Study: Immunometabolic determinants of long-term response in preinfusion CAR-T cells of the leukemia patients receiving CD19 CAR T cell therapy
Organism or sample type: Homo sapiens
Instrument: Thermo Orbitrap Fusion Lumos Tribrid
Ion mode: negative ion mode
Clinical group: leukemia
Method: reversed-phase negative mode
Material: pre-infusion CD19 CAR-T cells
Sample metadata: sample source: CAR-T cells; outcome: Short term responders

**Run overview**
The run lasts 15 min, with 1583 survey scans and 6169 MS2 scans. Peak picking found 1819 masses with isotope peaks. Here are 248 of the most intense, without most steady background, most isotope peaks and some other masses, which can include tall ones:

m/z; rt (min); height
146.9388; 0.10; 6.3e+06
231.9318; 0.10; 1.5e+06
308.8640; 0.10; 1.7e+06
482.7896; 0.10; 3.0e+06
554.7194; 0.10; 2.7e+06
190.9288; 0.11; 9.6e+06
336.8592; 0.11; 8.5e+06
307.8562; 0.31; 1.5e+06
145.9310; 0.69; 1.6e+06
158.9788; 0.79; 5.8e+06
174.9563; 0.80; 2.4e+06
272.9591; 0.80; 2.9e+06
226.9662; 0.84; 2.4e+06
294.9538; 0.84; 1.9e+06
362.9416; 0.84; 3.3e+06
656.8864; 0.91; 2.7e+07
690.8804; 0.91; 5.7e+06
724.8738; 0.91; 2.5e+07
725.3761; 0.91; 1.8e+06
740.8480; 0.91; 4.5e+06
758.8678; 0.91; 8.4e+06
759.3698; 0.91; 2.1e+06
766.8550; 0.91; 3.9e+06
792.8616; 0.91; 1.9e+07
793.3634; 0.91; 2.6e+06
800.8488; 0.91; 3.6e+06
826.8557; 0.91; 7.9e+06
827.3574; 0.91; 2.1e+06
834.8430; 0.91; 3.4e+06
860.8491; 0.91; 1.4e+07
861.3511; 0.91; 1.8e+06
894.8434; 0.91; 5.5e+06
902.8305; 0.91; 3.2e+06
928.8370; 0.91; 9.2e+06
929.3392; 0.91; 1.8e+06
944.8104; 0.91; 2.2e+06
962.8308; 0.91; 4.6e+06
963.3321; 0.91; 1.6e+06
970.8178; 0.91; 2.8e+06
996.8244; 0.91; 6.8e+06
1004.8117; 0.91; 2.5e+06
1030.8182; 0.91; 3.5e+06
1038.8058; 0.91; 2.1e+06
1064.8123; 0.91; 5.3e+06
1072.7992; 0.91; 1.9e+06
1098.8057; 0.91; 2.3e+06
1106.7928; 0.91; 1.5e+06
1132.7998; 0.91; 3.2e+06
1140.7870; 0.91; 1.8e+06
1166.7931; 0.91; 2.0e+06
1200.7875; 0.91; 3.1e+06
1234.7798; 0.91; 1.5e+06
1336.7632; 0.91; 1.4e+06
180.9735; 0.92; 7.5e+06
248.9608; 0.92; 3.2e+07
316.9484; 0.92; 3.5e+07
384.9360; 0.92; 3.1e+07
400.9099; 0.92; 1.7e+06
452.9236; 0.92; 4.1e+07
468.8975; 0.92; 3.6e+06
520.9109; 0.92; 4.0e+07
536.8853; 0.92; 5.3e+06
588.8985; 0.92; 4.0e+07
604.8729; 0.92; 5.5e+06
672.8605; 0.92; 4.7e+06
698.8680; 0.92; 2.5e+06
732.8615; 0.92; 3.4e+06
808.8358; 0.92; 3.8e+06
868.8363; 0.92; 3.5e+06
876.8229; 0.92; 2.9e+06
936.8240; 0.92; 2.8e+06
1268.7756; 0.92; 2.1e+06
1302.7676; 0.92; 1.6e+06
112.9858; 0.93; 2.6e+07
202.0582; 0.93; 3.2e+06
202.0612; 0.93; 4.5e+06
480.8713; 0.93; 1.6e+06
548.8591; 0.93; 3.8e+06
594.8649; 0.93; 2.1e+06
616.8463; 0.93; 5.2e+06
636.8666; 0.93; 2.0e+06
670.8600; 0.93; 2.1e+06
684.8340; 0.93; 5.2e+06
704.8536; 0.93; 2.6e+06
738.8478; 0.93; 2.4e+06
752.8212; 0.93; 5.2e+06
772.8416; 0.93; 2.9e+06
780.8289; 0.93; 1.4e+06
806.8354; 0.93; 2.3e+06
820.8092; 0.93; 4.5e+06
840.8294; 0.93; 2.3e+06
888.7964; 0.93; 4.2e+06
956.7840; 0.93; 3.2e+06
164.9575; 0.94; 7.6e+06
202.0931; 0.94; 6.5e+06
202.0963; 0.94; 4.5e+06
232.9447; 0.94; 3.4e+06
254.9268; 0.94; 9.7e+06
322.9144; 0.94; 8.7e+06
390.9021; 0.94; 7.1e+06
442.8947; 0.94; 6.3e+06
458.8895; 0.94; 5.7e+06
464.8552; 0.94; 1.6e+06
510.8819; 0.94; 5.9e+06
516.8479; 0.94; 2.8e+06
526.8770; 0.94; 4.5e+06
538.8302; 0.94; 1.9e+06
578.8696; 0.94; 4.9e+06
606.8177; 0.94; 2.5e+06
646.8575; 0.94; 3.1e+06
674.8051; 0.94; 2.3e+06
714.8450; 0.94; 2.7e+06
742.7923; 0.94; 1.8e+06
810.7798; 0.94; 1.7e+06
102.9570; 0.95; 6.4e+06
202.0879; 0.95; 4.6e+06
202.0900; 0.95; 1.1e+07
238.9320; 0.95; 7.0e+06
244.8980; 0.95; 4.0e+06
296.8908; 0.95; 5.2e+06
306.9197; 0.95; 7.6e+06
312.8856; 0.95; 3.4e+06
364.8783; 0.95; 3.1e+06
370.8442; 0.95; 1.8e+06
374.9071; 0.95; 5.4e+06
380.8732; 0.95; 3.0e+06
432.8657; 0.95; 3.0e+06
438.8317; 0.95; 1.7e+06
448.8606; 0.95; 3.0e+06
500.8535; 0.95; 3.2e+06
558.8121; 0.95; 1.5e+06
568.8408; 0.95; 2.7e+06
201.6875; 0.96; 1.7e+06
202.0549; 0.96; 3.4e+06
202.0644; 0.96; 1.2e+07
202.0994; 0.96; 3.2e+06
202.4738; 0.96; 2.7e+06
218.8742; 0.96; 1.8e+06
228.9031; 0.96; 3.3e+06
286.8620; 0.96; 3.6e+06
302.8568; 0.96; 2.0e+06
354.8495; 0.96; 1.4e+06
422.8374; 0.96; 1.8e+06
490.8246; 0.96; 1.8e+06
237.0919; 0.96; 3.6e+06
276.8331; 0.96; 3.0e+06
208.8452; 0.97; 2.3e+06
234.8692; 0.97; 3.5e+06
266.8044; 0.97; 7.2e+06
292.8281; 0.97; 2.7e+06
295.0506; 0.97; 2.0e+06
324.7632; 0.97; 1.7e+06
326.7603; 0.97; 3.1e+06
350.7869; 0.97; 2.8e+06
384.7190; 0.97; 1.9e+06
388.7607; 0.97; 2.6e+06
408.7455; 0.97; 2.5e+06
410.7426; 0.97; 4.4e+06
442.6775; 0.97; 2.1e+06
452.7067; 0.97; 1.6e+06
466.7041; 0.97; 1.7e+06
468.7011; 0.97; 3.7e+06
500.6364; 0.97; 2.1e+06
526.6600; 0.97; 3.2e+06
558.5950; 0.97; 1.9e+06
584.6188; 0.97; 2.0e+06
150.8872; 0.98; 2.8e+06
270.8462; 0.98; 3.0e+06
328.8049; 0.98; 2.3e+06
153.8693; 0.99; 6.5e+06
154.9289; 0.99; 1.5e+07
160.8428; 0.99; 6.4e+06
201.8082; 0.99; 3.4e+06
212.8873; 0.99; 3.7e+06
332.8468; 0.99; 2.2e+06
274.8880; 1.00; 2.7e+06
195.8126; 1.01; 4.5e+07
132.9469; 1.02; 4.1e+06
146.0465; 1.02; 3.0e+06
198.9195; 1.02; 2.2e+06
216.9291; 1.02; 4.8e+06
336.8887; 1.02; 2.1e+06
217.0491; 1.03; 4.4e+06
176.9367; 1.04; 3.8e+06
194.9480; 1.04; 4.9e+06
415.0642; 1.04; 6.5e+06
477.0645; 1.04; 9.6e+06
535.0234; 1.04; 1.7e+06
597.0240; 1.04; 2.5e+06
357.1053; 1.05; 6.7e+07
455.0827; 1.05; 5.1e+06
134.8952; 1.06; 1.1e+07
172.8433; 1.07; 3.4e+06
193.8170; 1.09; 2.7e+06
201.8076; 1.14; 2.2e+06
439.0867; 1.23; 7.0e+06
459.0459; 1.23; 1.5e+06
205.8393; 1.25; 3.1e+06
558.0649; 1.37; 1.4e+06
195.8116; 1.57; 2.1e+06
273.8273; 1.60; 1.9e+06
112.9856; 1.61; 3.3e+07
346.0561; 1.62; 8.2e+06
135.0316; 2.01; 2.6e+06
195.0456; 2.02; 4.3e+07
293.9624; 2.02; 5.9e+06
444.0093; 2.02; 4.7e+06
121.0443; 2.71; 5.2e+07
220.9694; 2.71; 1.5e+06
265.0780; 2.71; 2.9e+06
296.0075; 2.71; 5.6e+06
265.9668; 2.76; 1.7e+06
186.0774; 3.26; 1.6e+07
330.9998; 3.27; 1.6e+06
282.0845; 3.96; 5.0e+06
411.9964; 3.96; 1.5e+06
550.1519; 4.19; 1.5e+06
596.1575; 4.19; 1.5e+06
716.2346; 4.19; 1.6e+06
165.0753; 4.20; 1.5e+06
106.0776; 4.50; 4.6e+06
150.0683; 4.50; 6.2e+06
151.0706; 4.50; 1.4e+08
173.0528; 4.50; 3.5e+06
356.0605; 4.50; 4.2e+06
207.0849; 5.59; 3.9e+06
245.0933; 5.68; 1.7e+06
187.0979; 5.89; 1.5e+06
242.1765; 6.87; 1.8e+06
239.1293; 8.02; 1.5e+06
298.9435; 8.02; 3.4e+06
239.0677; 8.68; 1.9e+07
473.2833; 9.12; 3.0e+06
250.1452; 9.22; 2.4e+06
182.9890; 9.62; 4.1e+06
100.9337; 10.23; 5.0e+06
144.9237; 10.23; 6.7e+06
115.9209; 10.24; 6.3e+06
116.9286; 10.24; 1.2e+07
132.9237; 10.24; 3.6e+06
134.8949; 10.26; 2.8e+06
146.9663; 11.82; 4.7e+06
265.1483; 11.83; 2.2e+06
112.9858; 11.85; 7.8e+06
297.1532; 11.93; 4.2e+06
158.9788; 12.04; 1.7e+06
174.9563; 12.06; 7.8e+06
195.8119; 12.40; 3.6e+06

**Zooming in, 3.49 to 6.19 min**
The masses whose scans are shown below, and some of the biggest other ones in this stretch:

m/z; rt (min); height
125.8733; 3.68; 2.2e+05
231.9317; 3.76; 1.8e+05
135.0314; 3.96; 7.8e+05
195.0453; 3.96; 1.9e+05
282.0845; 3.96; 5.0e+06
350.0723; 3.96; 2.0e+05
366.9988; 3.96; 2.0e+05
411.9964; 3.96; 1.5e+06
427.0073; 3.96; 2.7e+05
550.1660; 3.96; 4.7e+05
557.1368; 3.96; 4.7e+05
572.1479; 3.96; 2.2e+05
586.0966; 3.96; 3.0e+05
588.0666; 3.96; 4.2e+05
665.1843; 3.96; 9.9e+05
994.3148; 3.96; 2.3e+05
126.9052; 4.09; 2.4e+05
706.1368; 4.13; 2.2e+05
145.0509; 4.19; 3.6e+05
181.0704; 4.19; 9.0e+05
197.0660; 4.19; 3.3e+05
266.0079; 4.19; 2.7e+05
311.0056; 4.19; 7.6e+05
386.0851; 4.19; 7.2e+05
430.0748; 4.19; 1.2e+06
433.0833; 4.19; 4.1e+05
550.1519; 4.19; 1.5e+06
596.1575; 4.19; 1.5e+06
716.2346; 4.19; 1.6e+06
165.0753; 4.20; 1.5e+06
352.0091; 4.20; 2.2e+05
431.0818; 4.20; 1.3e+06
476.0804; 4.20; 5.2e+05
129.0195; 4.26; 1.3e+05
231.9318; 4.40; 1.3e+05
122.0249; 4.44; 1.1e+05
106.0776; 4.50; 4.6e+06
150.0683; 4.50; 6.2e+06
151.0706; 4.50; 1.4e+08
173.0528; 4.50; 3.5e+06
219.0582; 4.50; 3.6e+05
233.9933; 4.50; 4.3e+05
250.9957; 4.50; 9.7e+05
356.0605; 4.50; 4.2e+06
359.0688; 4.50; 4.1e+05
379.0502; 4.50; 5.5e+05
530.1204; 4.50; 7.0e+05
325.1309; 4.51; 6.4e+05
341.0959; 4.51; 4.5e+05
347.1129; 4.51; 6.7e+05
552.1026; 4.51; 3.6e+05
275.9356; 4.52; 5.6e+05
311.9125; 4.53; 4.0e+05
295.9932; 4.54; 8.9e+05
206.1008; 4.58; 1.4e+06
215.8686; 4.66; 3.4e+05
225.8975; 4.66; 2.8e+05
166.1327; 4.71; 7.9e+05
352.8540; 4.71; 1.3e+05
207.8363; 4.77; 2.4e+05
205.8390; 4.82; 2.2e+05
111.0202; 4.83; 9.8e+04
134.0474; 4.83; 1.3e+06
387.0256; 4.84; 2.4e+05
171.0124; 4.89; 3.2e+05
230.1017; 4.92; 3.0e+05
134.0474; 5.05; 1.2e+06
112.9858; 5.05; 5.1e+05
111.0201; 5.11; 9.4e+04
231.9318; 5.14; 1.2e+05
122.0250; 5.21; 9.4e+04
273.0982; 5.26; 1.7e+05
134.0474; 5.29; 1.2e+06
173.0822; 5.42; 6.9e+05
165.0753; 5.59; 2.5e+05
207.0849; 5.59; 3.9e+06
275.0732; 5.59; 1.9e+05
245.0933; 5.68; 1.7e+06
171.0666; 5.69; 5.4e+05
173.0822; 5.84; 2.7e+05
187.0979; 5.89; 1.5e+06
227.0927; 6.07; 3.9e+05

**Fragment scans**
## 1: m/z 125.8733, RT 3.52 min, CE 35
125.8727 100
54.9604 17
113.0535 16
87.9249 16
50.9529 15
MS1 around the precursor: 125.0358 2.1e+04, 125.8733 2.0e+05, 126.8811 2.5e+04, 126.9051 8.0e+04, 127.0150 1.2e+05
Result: Likely inorganic or metal-containing ion. Estimated probability 0.65.

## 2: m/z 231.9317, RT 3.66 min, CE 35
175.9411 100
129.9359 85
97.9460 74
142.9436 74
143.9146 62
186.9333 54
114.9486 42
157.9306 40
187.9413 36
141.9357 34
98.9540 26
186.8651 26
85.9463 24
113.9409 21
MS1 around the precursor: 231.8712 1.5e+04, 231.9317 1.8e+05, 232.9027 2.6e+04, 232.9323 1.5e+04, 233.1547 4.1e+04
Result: Likely inorganic or metal-containing ion. Estimated probability 0.80.

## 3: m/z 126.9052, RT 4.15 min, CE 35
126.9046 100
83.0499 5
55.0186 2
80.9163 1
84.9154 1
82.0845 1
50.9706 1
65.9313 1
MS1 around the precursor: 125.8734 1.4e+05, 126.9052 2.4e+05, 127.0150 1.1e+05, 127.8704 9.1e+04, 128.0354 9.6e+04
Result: Unknown.

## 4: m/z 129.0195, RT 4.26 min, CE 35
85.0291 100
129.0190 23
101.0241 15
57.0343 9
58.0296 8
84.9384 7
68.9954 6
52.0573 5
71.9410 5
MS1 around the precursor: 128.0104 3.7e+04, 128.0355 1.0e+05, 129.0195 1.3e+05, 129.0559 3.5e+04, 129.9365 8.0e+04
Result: Fragment formulas: 101.0241 C4H5O3-, 85.0291 C4H5O2-, 57.0343 C3H5O-. Ion C5H5O4-, likely [M-H]- of C5H6O4; structure open. Estimated probability 0.98.
Ranked candidates for C5H6O4 [M-H]-: Itaconic acid, C=C(CC(=O)O)C(=O)O 0.13; Acetylpyruvic acid, CC(=O)CC(=O)C(=O)O 0.05; O=C1CCC(C(=O)O)O1 0.04; 4,5-Dioxopentanoic acid, O=CC(=O)CCC(=O)O 0.03; something else 0.75

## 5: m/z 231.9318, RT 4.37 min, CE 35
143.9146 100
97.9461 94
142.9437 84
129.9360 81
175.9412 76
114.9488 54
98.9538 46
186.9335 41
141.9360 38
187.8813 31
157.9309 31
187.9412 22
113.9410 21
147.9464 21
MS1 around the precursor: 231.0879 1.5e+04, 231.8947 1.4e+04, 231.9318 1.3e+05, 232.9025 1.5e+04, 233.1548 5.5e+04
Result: Likely inorganic or metal-containing ion. Estimated probability 0.80.

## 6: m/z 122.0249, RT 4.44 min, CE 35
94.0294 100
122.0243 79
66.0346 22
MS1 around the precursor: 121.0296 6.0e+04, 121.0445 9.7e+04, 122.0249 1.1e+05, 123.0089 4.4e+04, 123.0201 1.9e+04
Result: Neutral losses: CO to 94.0294. Ion C6H4NO2-, likely [M-H]- of C6H5NO2; structure open. Estimated probability 0.90.
Ranked candidates for C6H5NO2 [M-H]-: 3-Hydroxyisonicotinaldehyde, O=Cc1ccncc1O 0.07; 4-oxo-1H-pyridine-2-carbaldehyde, O=Cc1cc(=O)cc[nH]1 0.03; 4-oxo-3H-pyridine-2-carbaldehyde, O=CC1=NC=CC(=O)C1 0.03; something else 0.87

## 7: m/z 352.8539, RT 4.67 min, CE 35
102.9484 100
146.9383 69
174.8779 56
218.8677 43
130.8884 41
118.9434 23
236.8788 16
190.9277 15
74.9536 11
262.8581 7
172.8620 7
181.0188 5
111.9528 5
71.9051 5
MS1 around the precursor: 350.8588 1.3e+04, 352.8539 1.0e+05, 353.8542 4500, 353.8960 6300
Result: Likely inorganic or metal-containing ion. Estimated probability 0.80.

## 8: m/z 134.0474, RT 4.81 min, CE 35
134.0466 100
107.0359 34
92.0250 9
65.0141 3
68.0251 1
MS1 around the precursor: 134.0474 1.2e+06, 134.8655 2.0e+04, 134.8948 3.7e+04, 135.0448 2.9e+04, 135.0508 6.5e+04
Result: Peaks explained: 107.0359 C4H3N4-, 92.0250 C4H2N3-, 65.0141 C3HN2-. Best structure, with high confidence: Adenine, Nc1nc[nH]c2ncnc1-2 (C5H5N5, [M-H]-). Estimated probability 0.95.
Ranked candidates for C5H5N5 [M-H]-: Adenine, Nc1nc[nH]c2ncnc1-2 0.95; something else 0.05

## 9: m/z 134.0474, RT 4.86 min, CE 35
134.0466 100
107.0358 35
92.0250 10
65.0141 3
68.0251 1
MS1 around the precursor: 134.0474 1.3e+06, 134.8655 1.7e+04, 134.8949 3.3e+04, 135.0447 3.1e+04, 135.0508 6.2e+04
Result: Fragment formulas: 107.0358 C4H3N4-, 92.0250 C4H2N3-. Best structure, with high confidence: Adenine, Nc1nc[nH]c2ncnc1-2 (C5H5N5, [M-H]-). Estimated probability 0.95.
Ranked candidates for C5H5N5 [M-H]-: Adenine, Nc1nc[nH]c2ncnc1-2 0.95; something else 0.05

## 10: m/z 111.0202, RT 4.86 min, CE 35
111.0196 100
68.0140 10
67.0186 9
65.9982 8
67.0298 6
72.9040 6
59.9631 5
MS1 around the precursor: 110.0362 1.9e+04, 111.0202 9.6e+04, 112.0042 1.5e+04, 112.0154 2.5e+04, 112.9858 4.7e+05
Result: Fragment formulas: 68.0140 C3H2NO-, 67.0298 C3H3N2-, 65.9982 C3NO-. Ion C4H3N2O2-, likely [M-H]- of C4H4N2O2; structure open. Estimated probability 1.00.
Ranked candidates for C4H4N2O2 [M-H]-: Uracil, O=c1cc[nH]c(=O)[nH]1 0.22; O=C1C=CC(=NO)N1 0.12; 4-iminooxazin-3-one, N=c1cco[nH]c1=O 0.07; 4-hydroxy-1H-pyrimidin-6-one, O=c1cc(O)nc[nH]1 0.06; 3-iminopyrrolidine-2,5-dione, N=C1CC(=O)NC1=O 0.04; something else 0.49

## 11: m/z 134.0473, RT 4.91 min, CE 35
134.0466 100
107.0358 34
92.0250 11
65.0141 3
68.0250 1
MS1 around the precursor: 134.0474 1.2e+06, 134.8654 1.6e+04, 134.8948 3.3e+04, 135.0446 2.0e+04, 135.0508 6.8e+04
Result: Best structure, with high confidence: Adenine, Nc1nc[nH]c2ncnc1-2 (C5H5N5, [M-H]-). Estimated probability 0.95.
Ranked candidates for C5H5N5 [M-H]-: Adenine, Nc1nc[nH]c2ncnc1-2 0.95; something else 0.05

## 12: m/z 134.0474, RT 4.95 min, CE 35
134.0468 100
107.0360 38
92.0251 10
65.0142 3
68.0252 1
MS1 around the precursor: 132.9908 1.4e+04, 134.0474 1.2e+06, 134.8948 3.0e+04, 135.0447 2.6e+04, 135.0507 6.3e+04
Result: Fragments: 107.0360 C4H3N4-, 92.0251 C4H2N3-, 65.0142 C3HN2-. Best structure, with high confidence: Adenine, Nc1nc[nH]c2ncnc1-2 (C5H5N5, [M-H]-). Estimated probability 0.95.
Ranked candidates for C5H5N5 [M-H]-: Adenine, Nc1nc[nH]c2ncnc1-2 0.95; something else 0.05

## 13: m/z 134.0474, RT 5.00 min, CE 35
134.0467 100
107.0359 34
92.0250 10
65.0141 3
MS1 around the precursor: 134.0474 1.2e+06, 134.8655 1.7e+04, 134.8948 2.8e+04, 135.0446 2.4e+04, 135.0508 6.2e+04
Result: Assigned ions: 107.0359 C4H3N4-, 92.0250 C4H2N3-, 65.0141 C3HN2-. Best structure, with high confidence: Adenine, Nc1nc[nH]c2ncnc1-2 (C5H5N5, [M-H]-). Estimated probability 0.95.
Ranked candidates for C5H5N5 [M-H]-: Adenine, Nc1nc[nH]c2ncnc1-2 0.95; something else 0.05

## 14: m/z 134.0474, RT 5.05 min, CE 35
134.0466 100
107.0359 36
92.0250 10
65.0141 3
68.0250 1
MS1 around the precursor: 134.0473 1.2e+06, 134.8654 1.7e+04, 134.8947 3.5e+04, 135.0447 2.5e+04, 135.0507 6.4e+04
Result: Fragment formulas: 107.0359 C4H3N4-, 92.0250 C4H2N3-, 65.0141 C3HN2-. Best structure, with high confidence: Adenine, Nc1nc[nH]c2ncnc1-2 (C5H5N5, [M-H]-). Estimated probability 0.95.
Ranked candidates for C5H5N5 [M-H]-: Adenine, Nc1nc[nH]c2ncnc1-2 0.95; something else 0.05

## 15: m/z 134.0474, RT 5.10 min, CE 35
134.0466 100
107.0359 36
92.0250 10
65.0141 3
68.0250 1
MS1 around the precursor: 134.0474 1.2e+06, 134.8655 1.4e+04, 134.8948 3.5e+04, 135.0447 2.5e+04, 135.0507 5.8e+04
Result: Fragments: 107.0359 C4H3N4-, 92.0250 C4H2N3-, 65.0141 C3HN2-. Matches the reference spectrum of Adenine. Formula C5H5N5, ion [M-H]-, structure Nc1ncnc2[nH]cnc12.

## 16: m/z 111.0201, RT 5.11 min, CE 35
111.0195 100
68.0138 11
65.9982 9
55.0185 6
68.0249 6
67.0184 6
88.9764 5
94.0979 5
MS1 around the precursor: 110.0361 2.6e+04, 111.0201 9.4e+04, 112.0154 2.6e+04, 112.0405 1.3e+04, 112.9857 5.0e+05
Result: Peaks explained: 68.0138 C3H2NO-, 65.9982 C3NO-. Ion C4H3N2O2-, likely [M-H]- of C4H4N2O2; structure open. Estimated probability 0.98.
Ranked candidates for C4H4N2O2 [M-H]-: 4-hydroxy-1H-pyrimidin-6-one, O=c1cc(O)nc[nH]1 0.28; 6-hydroxy-4H-pyridazin-3-one, O=C1CC=C(O)N=N1 0.08; Cellocidin, NC(=O)C#CC(N)=O 0.06; something else 0.58

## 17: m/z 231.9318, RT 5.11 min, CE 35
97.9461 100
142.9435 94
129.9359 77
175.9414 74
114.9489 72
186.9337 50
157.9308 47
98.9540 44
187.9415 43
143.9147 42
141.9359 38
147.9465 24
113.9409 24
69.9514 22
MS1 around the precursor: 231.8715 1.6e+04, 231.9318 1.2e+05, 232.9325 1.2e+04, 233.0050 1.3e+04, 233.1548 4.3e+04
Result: Likely inorganic or metal-containing ion. Estimated probability 0.80.

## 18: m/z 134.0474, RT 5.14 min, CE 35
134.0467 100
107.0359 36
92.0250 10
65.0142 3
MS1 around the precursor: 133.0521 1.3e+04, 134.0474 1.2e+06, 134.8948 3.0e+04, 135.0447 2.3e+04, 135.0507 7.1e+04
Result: Fragment formulas: 107.0359 C4H3N4-, 92.0250 C4H2N3-, 65.0142 C3HN2-. Best structure, with high confidence: Adenine, Nc1nc[nH]c2ncnc1-2 (C5H5N5, [M-H]-). Estimated probability 0.95.
Ranked candidates for C5H5N5 [M-H]-: Adenine, Nc1nc[nH]c2ncnc1-2 0.95; something else 0.05

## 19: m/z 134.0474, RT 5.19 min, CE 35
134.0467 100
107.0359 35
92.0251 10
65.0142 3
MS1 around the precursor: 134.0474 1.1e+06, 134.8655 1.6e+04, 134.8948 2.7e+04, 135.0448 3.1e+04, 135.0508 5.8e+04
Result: Assigned product ions: 107.0359 C4H3N4-, 92.0251 C4H2N3-, 65.0142 C3HN2-. Best structure, with high confidence: Adenine, Nc1nc[nH]c2ncnc1-2 (C5H5N5, [M-H]-). Estimated probability 0.95.
Ranked candidates for C5H5N5 [M-H]-: Adenine, Nc1nc[nH]c2ncnc1-2 0.95; something else 0.05

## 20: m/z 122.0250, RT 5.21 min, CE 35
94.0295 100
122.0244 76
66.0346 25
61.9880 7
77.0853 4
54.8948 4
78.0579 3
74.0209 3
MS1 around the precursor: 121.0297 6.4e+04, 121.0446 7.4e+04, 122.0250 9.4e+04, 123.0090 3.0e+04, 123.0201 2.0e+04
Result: Peaks explained: 94.0295 C5H4NO-, 66.0346 C4H4N-. Ion C6H4NO2-, likely [M-H]- of C6H5NO2; structure open. Estimated probability 0.99.
Ranked candidates for C6H5NO2 [M-H]-: 1H-pyrrole-2,5-dicarbaldehyde, O=Cc1ccc(C=O)[nH]1 0.11; 1H-pyrrole-2,4-dicarbaldehyde, O=Cc1c[nH]c(C=O)c1 0.11; 1H-pyrrole-2,3-dicarbaldehyde, O=Cc1cc[nH]c1C=O 0.04; something else 0.74

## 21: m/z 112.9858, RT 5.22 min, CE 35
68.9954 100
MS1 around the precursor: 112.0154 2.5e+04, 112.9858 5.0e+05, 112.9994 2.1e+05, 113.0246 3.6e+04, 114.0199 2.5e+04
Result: Ion C2F3O2-, likely [M-H]- of C2HF3O2; structure open. Estimated probability 0.99. Class: Carboxylic acids and derivatives.
Ranked candidates for C2HF3O2 [M-H]-: Trifluoroacetic acid, O=C(O)C(F)(F)F 0.50; something else 0.50

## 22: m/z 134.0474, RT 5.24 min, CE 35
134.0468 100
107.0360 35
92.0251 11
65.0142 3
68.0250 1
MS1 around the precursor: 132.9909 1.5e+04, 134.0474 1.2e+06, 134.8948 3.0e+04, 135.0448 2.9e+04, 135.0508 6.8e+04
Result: Neutral losses: CHN (hydrogen cyanide) to 107.0360. C5H5N5, seen as [M-H]-. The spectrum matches Adenine, Nc1ncnc2[nH]cnc12 (MSI level 2).

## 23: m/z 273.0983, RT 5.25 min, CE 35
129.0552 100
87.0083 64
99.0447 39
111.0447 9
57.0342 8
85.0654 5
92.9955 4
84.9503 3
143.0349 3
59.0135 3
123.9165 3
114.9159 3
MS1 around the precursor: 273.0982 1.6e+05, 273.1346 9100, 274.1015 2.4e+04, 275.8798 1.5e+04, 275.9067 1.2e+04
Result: Fragment formulas: 129.0552 C6H9O3-, 111.0447 C6H7O2-, 99.0447 C5H7O2-, 87.0083 C3H3O3-, 85.0654 C5H9O-, 57.0342 C3H5O-. Best ion formula, uncertain: C12H17O7-. Estimated probability 0.82.

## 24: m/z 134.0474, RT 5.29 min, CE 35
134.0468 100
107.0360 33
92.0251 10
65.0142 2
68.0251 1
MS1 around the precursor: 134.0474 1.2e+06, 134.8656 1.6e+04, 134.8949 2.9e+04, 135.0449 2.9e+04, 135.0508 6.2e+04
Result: Neutral losses: CHN (hydrogen cyanide) to 107.0360. Putatively Adenine (C5H5N5, [M-H]-): Nc1ncnc2[nH]cnc12

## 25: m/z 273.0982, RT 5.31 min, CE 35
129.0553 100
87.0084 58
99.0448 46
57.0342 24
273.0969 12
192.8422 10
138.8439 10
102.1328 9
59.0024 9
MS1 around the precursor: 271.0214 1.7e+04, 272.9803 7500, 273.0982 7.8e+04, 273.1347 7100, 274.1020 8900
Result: Fragment formulas: 129.0553 C6H9O3-, 99.0448 C5H7O2-, 87.0084 C3H3O3-, 57.0342 C3H5O-. Best ion formula, uncertain: C12H17O7-. Estimated probability 0.82.

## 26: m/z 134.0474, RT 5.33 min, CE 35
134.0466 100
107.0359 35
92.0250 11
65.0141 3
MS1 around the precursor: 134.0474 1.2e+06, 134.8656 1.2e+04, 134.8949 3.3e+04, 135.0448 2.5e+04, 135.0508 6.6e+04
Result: Fragment formulas: 107.0359 C4H3N4-, 92.0250 C4H2N3-, 65.0141 C3HN2-. Putatively Adenine (C5H5N5, [M-H]-): Nc1ncnc2[nH]cnc12. Compound class: Organoheterocyclic compounds > Imidazopyrimidines.

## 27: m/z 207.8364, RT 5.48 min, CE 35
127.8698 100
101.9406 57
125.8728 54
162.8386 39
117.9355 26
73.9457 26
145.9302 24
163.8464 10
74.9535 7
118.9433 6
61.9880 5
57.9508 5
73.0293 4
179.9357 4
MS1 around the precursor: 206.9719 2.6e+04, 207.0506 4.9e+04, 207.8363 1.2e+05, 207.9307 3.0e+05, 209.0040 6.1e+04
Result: Likely inorganic or metal-containing ion. Estimated probability 0.80. The spectrum may be mixed.

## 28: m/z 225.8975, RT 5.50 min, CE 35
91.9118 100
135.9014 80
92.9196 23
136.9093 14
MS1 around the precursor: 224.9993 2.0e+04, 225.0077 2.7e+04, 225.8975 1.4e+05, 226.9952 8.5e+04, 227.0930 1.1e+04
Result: Likely inorganic or metal-containing ion. Estimated probability 0.80.

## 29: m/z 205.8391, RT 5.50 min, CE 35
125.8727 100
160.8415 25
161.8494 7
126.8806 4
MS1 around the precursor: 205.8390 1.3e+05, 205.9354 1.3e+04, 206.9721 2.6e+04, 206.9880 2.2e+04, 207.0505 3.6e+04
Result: Likely inorganic or metal-containing ion. Estimated probability 0.80.

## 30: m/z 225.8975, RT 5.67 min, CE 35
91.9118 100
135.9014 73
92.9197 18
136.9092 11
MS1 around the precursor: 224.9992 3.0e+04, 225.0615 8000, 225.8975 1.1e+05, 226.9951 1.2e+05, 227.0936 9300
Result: Likely inorganic or metal-containing ion. Estimated probability 0.80.

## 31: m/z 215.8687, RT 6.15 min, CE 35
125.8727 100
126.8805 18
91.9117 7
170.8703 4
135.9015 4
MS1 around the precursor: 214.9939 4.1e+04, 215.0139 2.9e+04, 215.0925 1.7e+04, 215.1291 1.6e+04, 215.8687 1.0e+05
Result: Likely inorganic or metal-containing ion. Estimated probability 0.80.

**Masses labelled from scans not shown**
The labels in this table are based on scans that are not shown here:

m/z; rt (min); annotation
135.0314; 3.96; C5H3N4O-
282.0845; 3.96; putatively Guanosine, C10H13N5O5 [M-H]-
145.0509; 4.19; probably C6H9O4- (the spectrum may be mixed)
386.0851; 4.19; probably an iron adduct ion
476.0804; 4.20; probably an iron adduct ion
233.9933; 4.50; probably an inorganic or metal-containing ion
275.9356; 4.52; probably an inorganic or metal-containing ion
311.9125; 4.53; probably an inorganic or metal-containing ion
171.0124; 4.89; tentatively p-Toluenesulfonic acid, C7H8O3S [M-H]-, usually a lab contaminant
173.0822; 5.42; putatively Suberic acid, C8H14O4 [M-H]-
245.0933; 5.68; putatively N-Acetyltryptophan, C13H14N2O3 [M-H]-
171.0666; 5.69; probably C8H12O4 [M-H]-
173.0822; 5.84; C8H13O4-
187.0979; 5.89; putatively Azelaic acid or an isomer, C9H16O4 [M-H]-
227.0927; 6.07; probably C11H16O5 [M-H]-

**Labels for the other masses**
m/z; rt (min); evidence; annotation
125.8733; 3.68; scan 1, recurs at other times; probably an inorganic or metal-containing ion (perhaps background, or a peak's tail)
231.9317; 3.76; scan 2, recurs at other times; probably an inorganic or metal-containing ion (perhaps background, or a peak's tail)
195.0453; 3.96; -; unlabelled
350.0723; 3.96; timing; probably [M-H+HCOONa]- of the molecule that gives 282.0845 (putatively Guanosine)
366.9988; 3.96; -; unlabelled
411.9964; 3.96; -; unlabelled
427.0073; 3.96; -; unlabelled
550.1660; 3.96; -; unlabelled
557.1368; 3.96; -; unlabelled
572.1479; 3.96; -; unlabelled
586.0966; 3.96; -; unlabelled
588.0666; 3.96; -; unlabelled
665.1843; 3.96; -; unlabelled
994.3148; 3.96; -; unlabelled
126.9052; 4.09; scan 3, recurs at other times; unlabelled (perhaps background, or a peak's tail)
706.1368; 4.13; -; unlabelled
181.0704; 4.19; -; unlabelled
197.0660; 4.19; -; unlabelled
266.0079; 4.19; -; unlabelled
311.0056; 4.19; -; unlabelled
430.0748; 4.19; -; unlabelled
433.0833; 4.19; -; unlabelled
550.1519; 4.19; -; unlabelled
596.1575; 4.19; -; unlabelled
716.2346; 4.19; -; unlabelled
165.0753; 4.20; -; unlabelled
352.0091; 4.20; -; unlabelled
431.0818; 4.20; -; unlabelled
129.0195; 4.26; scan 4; probably C5H6O4 [M-H]-
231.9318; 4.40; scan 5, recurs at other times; probably an inorganic or metal-containing ion (perhaps background, or a peak's tail)
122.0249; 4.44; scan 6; probably C6H5NO2 [M-H]-
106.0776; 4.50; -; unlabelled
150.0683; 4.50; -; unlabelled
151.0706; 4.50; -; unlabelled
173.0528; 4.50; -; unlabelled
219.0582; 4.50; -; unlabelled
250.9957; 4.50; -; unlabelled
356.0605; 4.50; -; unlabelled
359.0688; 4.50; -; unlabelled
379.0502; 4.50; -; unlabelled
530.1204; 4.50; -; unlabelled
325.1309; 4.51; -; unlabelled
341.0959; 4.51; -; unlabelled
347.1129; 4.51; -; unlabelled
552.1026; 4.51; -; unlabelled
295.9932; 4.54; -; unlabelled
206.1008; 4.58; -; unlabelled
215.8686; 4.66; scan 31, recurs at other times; probably an inorganic or metal-containing ion (perhaps background, or a peak's tail)
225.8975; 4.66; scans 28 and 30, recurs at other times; probably an inorganic or metal-containing ion (perhaps background, or a peak's tail)
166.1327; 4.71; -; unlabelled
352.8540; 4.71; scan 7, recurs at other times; probably an inorganic or metal-containing ion (perhaps background, or a peak's tail)
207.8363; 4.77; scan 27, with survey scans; probably an isotope peak of 205.8390
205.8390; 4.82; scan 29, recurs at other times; probably an inorganic or metal-containing ion (perhaps background, or a peak's tail)
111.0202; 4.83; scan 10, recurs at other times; probably C4H4N2O2 [M-H]- (perhaps background, or a peak's tail)
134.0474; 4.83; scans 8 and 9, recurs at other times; Adenine, C5H5N5 [M-H]- (perhaps background, or a peak's tail)
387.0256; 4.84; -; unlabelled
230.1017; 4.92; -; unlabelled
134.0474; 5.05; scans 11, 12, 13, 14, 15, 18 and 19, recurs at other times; Adenine, C5H5N5 [M-H]- (perhaps background, or a peak's tail)
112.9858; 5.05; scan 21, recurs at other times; probably C2HF3O2 [M-H]- (perhaps background, or a peak's tail)
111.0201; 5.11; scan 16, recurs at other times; probably C4H4N2O2 [M-H]- (perhaps background, or a peak's tail)
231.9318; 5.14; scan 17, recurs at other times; probably an inorganic or metal-containing ion (perhaps background, or a peak's tail)
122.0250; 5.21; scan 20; probably C6H5NO2 [M-H]-
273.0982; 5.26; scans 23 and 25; tentatively C12H17O7-
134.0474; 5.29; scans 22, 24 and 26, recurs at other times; putatively Adenine, C5H5N5 [M-H]- (perhaps background, or a peak's tail)
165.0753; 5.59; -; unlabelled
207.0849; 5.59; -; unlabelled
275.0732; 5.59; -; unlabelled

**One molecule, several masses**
- At 3.96 min, 2 masses probably come from one molecule, putatively Guanosine (C10H13N5O5): 282.0845 [M-H]- and 350.0723 [M-H+HCOONa]-.